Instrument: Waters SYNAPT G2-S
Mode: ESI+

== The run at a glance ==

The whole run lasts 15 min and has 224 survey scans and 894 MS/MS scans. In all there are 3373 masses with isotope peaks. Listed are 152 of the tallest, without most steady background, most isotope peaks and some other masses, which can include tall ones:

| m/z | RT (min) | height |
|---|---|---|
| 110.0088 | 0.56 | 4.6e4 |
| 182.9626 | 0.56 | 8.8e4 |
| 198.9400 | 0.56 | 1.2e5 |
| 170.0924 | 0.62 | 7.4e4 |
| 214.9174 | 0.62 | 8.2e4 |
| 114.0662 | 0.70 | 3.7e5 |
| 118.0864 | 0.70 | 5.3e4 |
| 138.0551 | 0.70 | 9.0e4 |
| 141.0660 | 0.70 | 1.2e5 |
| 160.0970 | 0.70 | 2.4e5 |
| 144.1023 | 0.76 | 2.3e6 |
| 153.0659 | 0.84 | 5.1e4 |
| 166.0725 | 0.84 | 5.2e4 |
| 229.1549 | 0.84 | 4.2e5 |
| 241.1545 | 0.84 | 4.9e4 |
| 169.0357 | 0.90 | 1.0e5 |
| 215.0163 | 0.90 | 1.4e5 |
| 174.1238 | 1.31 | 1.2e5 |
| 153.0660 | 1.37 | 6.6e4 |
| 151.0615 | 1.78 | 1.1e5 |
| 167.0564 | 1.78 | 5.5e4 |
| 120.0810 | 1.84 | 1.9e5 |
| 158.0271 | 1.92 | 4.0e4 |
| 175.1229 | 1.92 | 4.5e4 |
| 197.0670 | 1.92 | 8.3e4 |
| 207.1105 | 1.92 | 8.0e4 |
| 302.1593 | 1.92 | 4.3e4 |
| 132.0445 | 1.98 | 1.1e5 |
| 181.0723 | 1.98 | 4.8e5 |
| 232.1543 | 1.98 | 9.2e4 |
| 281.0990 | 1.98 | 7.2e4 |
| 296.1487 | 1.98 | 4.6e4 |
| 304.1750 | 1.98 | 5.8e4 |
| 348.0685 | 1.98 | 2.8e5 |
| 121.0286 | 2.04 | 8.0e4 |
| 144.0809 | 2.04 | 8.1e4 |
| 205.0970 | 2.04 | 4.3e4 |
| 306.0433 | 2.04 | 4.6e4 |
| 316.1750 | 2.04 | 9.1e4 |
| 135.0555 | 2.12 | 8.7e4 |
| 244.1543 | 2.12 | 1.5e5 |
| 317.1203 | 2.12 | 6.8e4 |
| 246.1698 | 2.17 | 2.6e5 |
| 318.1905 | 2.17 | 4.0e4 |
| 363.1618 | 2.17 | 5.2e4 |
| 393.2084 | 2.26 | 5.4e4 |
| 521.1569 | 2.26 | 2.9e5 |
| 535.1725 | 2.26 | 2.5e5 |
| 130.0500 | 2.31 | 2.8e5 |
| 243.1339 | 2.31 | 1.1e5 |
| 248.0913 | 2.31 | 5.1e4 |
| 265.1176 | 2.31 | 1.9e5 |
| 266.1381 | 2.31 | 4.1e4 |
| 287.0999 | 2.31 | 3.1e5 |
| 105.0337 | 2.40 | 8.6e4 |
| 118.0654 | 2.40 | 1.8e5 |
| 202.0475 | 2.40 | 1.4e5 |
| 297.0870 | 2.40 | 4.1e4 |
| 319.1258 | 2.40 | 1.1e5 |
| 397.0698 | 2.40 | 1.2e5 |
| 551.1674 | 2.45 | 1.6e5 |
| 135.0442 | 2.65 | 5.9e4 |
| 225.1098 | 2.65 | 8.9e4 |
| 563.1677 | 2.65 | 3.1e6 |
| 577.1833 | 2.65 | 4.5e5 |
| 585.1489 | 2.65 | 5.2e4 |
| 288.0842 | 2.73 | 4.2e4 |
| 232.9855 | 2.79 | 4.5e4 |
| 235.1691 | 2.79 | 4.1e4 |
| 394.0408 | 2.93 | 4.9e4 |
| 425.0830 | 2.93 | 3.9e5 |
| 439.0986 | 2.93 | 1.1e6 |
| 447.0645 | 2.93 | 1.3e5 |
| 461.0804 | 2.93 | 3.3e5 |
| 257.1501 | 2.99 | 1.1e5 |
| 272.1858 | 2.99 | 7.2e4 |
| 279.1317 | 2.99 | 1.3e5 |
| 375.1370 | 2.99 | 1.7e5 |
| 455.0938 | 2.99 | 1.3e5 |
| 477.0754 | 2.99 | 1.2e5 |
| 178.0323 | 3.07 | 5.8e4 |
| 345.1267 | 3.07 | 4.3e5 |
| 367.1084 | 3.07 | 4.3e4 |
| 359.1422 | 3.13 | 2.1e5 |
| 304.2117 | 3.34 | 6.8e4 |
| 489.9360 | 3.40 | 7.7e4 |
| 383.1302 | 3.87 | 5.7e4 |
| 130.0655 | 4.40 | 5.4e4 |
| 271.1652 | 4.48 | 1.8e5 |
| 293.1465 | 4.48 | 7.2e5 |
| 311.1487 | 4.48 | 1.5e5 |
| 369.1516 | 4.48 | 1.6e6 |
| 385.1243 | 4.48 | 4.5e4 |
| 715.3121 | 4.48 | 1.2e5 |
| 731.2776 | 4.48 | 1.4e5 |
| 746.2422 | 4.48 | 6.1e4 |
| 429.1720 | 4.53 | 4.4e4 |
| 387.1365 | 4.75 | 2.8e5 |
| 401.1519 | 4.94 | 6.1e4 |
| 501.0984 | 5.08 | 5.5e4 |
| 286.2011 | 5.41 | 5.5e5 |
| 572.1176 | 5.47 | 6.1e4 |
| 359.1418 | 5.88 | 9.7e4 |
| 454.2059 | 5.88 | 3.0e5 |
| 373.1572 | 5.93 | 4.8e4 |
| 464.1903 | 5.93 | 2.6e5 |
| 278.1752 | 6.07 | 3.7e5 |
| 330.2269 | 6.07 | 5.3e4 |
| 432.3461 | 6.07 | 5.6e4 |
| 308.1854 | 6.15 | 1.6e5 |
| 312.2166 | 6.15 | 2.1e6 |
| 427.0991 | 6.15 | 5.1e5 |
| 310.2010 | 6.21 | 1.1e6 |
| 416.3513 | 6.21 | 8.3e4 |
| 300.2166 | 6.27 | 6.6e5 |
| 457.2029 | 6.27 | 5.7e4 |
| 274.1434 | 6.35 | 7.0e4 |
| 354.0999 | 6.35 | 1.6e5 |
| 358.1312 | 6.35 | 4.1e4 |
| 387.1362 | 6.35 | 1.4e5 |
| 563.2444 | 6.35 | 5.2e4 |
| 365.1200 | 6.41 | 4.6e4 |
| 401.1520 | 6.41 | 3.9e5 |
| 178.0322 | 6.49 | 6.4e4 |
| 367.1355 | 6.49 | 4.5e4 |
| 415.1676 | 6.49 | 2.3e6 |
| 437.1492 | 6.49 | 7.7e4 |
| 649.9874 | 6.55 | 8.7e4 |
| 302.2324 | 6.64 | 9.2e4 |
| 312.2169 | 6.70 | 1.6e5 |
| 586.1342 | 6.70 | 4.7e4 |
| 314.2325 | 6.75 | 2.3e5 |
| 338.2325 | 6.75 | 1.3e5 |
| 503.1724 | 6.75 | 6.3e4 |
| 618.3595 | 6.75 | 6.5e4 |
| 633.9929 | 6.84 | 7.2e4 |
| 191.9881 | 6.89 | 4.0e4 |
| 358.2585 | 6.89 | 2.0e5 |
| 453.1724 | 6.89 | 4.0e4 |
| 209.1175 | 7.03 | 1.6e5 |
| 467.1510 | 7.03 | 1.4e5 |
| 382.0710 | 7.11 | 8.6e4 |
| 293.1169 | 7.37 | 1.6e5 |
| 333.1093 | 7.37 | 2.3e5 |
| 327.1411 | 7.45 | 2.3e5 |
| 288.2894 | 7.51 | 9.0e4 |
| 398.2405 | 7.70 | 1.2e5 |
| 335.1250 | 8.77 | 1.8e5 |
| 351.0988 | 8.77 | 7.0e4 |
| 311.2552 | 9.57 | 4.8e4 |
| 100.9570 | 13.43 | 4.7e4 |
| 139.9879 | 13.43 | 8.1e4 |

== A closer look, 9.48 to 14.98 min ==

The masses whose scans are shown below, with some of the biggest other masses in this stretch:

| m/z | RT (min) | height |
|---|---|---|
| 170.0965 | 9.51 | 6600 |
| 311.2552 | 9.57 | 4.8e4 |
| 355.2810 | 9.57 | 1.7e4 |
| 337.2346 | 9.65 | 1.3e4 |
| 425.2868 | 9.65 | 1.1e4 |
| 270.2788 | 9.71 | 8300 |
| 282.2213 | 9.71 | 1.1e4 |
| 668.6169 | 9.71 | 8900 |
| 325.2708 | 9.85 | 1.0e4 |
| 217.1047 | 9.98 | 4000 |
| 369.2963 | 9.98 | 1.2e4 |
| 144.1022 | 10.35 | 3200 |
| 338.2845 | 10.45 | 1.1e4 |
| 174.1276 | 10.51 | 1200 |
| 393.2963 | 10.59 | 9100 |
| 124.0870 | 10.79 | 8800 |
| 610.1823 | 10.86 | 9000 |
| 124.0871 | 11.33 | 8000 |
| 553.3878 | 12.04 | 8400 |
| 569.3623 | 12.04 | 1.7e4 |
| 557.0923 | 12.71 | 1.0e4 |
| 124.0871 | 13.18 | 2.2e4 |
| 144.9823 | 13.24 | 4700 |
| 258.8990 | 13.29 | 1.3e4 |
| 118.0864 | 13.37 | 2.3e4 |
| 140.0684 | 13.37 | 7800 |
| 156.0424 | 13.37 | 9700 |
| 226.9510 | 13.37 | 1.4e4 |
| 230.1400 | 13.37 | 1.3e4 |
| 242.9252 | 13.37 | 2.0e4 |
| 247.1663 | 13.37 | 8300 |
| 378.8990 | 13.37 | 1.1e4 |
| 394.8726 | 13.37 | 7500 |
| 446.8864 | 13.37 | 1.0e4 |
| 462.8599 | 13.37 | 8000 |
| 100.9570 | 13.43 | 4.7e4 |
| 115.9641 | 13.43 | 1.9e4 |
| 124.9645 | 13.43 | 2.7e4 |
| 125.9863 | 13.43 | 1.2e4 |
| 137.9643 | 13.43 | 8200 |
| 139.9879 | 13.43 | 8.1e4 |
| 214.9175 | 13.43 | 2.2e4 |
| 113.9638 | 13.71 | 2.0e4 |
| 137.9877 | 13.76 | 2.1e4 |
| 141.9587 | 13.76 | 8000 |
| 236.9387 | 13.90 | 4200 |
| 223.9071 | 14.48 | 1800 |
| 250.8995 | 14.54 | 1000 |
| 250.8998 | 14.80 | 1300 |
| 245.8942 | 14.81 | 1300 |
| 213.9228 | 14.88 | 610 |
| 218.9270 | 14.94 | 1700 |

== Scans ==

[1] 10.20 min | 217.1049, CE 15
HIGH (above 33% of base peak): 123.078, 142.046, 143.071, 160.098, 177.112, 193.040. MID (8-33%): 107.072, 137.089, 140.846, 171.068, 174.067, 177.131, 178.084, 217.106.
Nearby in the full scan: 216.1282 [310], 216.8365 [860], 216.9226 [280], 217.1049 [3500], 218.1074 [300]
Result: No confident formula. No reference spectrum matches.

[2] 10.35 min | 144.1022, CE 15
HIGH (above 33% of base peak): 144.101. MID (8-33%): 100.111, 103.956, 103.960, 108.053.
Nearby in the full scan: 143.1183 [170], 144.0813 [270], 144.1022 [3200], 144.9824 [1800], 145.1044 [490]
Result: Ion formula probably C7H14NO2+. A better scan would help confirm this.

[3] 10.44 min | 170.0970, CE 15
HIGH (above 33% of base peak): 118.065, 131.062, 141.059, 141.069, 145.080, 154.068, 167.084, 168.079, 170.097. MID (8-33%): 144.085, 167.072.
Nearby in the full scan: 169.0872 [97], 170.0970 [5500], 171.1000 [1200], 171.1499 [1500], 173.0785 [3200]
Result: Ion formula probably C12H12N+. A better scan would help confirm this.

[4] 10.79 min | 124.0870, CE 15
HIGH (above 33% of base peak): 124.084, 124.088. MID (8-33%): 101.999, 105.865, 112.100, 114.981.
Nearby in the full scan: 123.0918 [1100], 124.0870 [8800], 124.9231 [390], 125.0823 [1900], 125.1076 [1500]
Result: Ion formula probably C6H10N3+. A better scan would help confirm this.

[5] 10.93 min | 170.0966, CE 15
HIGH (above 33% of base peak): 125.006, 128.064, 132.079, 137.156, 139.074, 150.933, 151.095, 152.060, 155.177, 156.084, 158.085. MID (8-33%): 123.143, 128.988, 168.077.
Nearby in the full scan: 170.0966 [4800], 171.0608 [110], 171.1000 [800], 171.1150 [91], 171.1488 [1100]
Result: Ion formula probably C12H12N+. A better scan would help confirm this. Some main peaks are unassigned, so the spectrum may be mixed.

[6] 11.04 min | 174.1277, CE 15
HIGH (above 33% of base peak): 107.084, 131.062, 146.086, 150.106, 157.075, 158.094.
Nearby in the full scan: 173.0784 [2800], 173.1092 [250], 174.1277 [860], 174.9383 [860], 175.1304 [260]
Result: Ion formula probably C12H16N+. Some main peaks are unassigned, so the spectrum may be mixed. The spectrum may be mixed.

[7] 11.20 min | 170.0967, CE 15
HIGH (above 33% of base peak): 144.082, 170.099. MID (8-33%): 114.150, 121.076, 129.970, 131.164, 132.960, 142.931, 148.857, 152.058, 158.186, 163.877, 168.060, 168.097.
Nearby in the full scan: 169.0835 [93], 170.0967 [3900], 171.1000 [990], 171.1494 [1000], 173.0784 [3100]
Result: The ion is C12H12N+. A better scan would help confirm this. Some main peaks are unassigned, so the spectrum may be mixed.

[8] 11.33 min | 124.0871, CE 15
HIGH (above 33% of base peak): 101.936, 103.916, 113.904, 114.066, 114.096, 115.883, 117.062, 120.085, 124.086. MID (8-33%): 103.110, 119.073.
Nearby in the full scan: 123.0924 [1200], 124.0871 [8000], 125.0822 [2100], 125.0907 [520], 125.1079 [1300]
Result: Ion formula probably C6H10N3+. A better scan would help confirm this. Some main peaks are unassigned, so the spectrum may be mixed.

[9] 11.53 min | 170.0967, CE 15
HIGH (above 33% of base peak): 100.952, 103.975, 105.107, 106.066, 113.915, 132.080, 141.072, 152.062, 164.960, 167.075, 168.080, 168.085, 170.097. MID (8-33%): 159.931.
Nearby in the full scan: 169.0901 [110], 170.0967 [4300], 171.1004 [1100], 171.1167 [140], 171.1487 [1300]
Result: The ion is C12H12N+. A better scan would help confirm this.

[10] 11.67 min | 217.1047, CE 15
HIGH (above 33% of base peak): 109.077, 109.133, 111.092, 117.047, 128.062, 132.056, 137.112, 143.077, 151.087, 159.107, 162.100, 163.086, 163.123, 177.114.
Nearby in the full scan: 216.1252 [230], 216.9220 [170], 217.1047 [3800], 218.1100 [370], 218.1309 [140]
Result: Low-mass fragments fit 111.092 C6H11N2+. No confident formula. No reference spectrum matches.

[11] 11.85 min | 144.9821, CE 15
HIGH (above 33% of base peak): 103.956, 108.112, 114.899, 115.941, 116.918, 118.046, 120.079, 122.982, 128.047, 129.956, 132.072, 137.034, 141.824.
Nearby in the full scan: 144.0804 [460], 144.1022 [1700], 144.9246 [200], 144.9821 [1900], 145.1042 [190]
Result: Ion formula probably C5H2N2NaS+. A better scan would help confirm this. Some main peaks are unassigned, so the spectrum may be mixed.

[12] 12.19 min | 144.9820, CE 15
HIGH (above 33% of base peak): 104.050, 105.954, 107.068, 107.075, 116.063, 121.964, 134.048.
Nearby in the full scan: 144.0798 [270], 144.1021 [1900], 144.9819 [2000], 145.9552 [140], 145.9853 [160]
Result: Ion formula probably C5H2N2NaS+. A better scan would help confirm this. Some main peaks are unassigned, so the spectrum may be mixed.

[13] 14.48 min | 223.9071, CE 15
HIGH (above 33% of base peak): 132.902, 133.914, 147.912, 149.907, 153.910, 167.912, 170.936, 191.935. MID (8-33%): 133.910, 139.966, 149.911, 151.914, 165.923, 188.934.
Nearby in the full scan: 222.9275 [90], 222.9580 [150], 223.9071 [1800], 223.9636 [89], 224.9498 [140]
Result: Likely inorganic or metal-containing ion. A better scan would help confirm this.

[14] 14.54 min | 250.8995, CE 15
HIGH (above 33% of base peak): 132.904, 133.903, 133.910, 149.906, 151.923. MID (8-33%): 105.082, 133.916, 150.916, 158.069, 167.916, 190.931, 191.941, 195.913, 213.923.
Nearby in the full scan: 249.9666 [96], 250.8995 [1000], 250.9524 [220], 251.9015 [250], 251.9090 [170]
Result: Likely inorganic or metal-containing ion. A better scan would help confirm this.

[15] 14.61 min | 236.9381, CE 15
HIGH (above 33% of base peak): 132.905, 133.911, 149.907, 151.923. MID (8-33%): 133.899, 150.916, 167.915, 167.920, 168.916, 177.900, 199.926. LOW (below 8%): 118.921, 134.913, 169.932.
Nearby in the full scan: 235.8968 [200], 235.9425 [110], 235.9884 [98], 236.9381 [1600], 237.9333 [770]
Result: Likely inorganic or metal-containing ion.

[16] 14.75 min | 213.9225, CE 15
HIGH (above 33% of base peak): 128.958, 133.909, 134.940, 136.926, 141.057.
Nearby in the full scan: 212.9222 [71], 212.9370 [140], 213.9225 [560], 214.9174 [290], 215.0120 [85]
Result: Ion formula probably C5H3Cl3NO2+. Some main peaks are unassigned, so the spectrum may be mixed.

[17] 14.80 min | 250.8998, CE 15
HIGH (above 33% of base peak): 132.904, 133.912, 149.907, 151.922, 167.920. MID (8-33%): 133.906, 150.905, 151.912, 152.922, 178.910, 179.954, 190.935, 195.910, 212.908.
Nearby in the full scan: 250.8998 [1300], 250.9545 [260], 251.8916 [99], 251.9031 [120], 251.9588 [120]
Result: Likely inorganic or metal-containing ion. A better scan would help confirm this.

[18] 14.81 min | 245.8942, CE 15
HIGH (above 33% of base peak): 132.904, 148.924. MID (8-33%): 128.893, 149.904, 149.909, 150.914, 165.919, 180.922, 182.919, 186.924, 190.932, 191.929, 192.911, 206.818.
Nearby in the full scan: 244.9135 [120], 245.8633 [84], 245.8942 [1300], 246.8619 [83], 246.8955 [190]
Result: Likely inorganic or metal-containing ion. A better scan would help confirm this.

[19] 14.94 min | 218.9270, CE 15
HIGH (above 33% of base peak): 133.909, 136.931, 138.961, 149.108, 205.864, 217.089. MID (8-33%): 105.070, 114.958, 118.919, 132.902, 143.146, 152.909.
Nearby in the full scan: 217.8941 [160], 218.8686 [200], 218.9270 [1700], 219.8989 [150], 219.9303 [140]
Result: Neutral losses: HPO3 to 138.961. No confident formula. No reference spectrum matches.

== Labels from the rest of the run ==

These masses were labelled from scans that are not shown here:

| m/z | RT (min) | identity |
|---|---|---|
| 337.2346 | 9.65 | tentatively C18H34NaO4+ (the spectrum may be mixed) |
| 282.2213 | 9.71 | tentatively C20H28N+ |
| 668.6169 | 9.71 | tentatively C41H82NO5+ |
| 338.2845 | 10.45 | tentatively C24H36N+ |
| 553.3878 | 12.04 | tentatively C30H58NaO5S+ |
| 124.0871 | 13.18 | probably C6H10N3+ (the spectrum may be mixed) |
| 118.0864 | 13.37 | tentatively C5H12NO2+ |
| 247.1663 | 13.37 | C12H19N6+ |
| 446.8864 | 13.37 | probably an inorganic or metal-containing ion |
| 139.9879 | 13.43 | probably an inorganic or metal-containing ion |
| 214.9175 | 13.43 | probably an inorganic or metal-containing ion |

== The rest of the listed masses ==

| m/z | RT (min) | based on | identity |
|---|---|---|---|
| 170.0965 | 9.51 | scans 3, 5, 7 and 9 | tentatively C12H12N+ |
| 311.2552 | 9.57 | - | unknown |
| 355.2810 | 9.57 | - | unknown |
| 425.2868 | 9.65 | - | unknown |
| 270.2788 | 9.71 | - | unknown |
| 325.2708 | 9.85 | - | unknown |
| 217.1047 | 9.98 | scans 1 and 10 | unknown |
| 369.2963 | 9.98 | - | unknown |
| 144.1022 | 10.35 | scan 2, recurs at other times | tentatively C7H14NO2+ (perhaps background, or a peak's tail) |
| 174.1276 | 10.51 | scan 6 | tentatively C12H16N+ (the spectrum may be mixed) |
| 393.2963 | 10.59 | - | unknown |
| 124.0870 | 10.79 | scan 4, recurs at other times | tentatively C6H10N3+ (perhaps background, or a peak's tail) |
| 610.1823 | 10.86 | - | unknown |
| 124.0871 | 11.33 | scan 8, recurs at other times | tentatively C6H10N3+ (the spectrum may be mixed) (perhaps background, or a peak's tail) |
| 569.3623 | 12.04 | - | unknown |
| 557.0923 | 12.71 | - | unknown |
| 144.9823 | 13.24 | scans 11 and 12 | tentatively C5H2N2NaS+ (the spectrum may be mixed) |
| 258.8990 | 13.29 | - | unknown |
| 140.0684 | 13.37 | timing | probably [M+Na]+ of the molecule that gives 118.0864 (tentatively C5H11NO2) |
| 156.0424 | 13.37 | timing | probably [M+K]+ of the molecule that gives 118.0864 (tentatively C5H11NO2) |
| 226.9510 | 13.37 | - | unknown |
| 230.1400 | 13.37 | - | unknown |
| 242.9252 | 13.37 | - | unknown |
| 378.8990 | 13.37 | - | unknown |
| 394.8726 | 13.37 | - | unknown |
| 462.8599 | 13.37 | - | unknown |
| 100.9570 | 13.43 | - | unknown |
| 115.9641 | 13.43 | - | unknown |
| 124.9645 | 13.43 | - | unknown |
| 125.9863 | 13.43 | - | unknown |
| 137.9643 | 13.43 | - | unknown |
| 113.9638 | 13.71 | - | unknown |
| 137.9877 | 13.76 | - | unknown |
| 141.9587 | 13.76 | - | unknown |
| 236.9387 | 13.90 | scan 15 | probably an inorganic or metal-containing ion |
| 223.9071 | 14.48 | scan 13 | probably an inorganic or metal-containing ion |
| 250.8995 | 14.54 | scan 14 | probably an inorganic or metal-containing ion |
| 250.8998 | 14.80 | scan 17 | probably an inorganic or metal-containing ion |
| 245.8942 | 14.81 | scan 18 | probably an inorganic or metal-containing ion |
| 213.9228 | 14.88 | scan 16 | tentatively C5H3Cl3NO2+ (the spectrum may be mixed) |
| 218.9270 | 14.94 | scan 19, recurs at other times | unknown (perhaps background, or a peak's tail) |

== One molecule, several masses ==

- At 13.37 min, 3 masses probably come from one molecule, C5H11NO2: 118.0864 [M+H]+, 140.0684 [M+Na]+ and 156.0424 [M+K]+.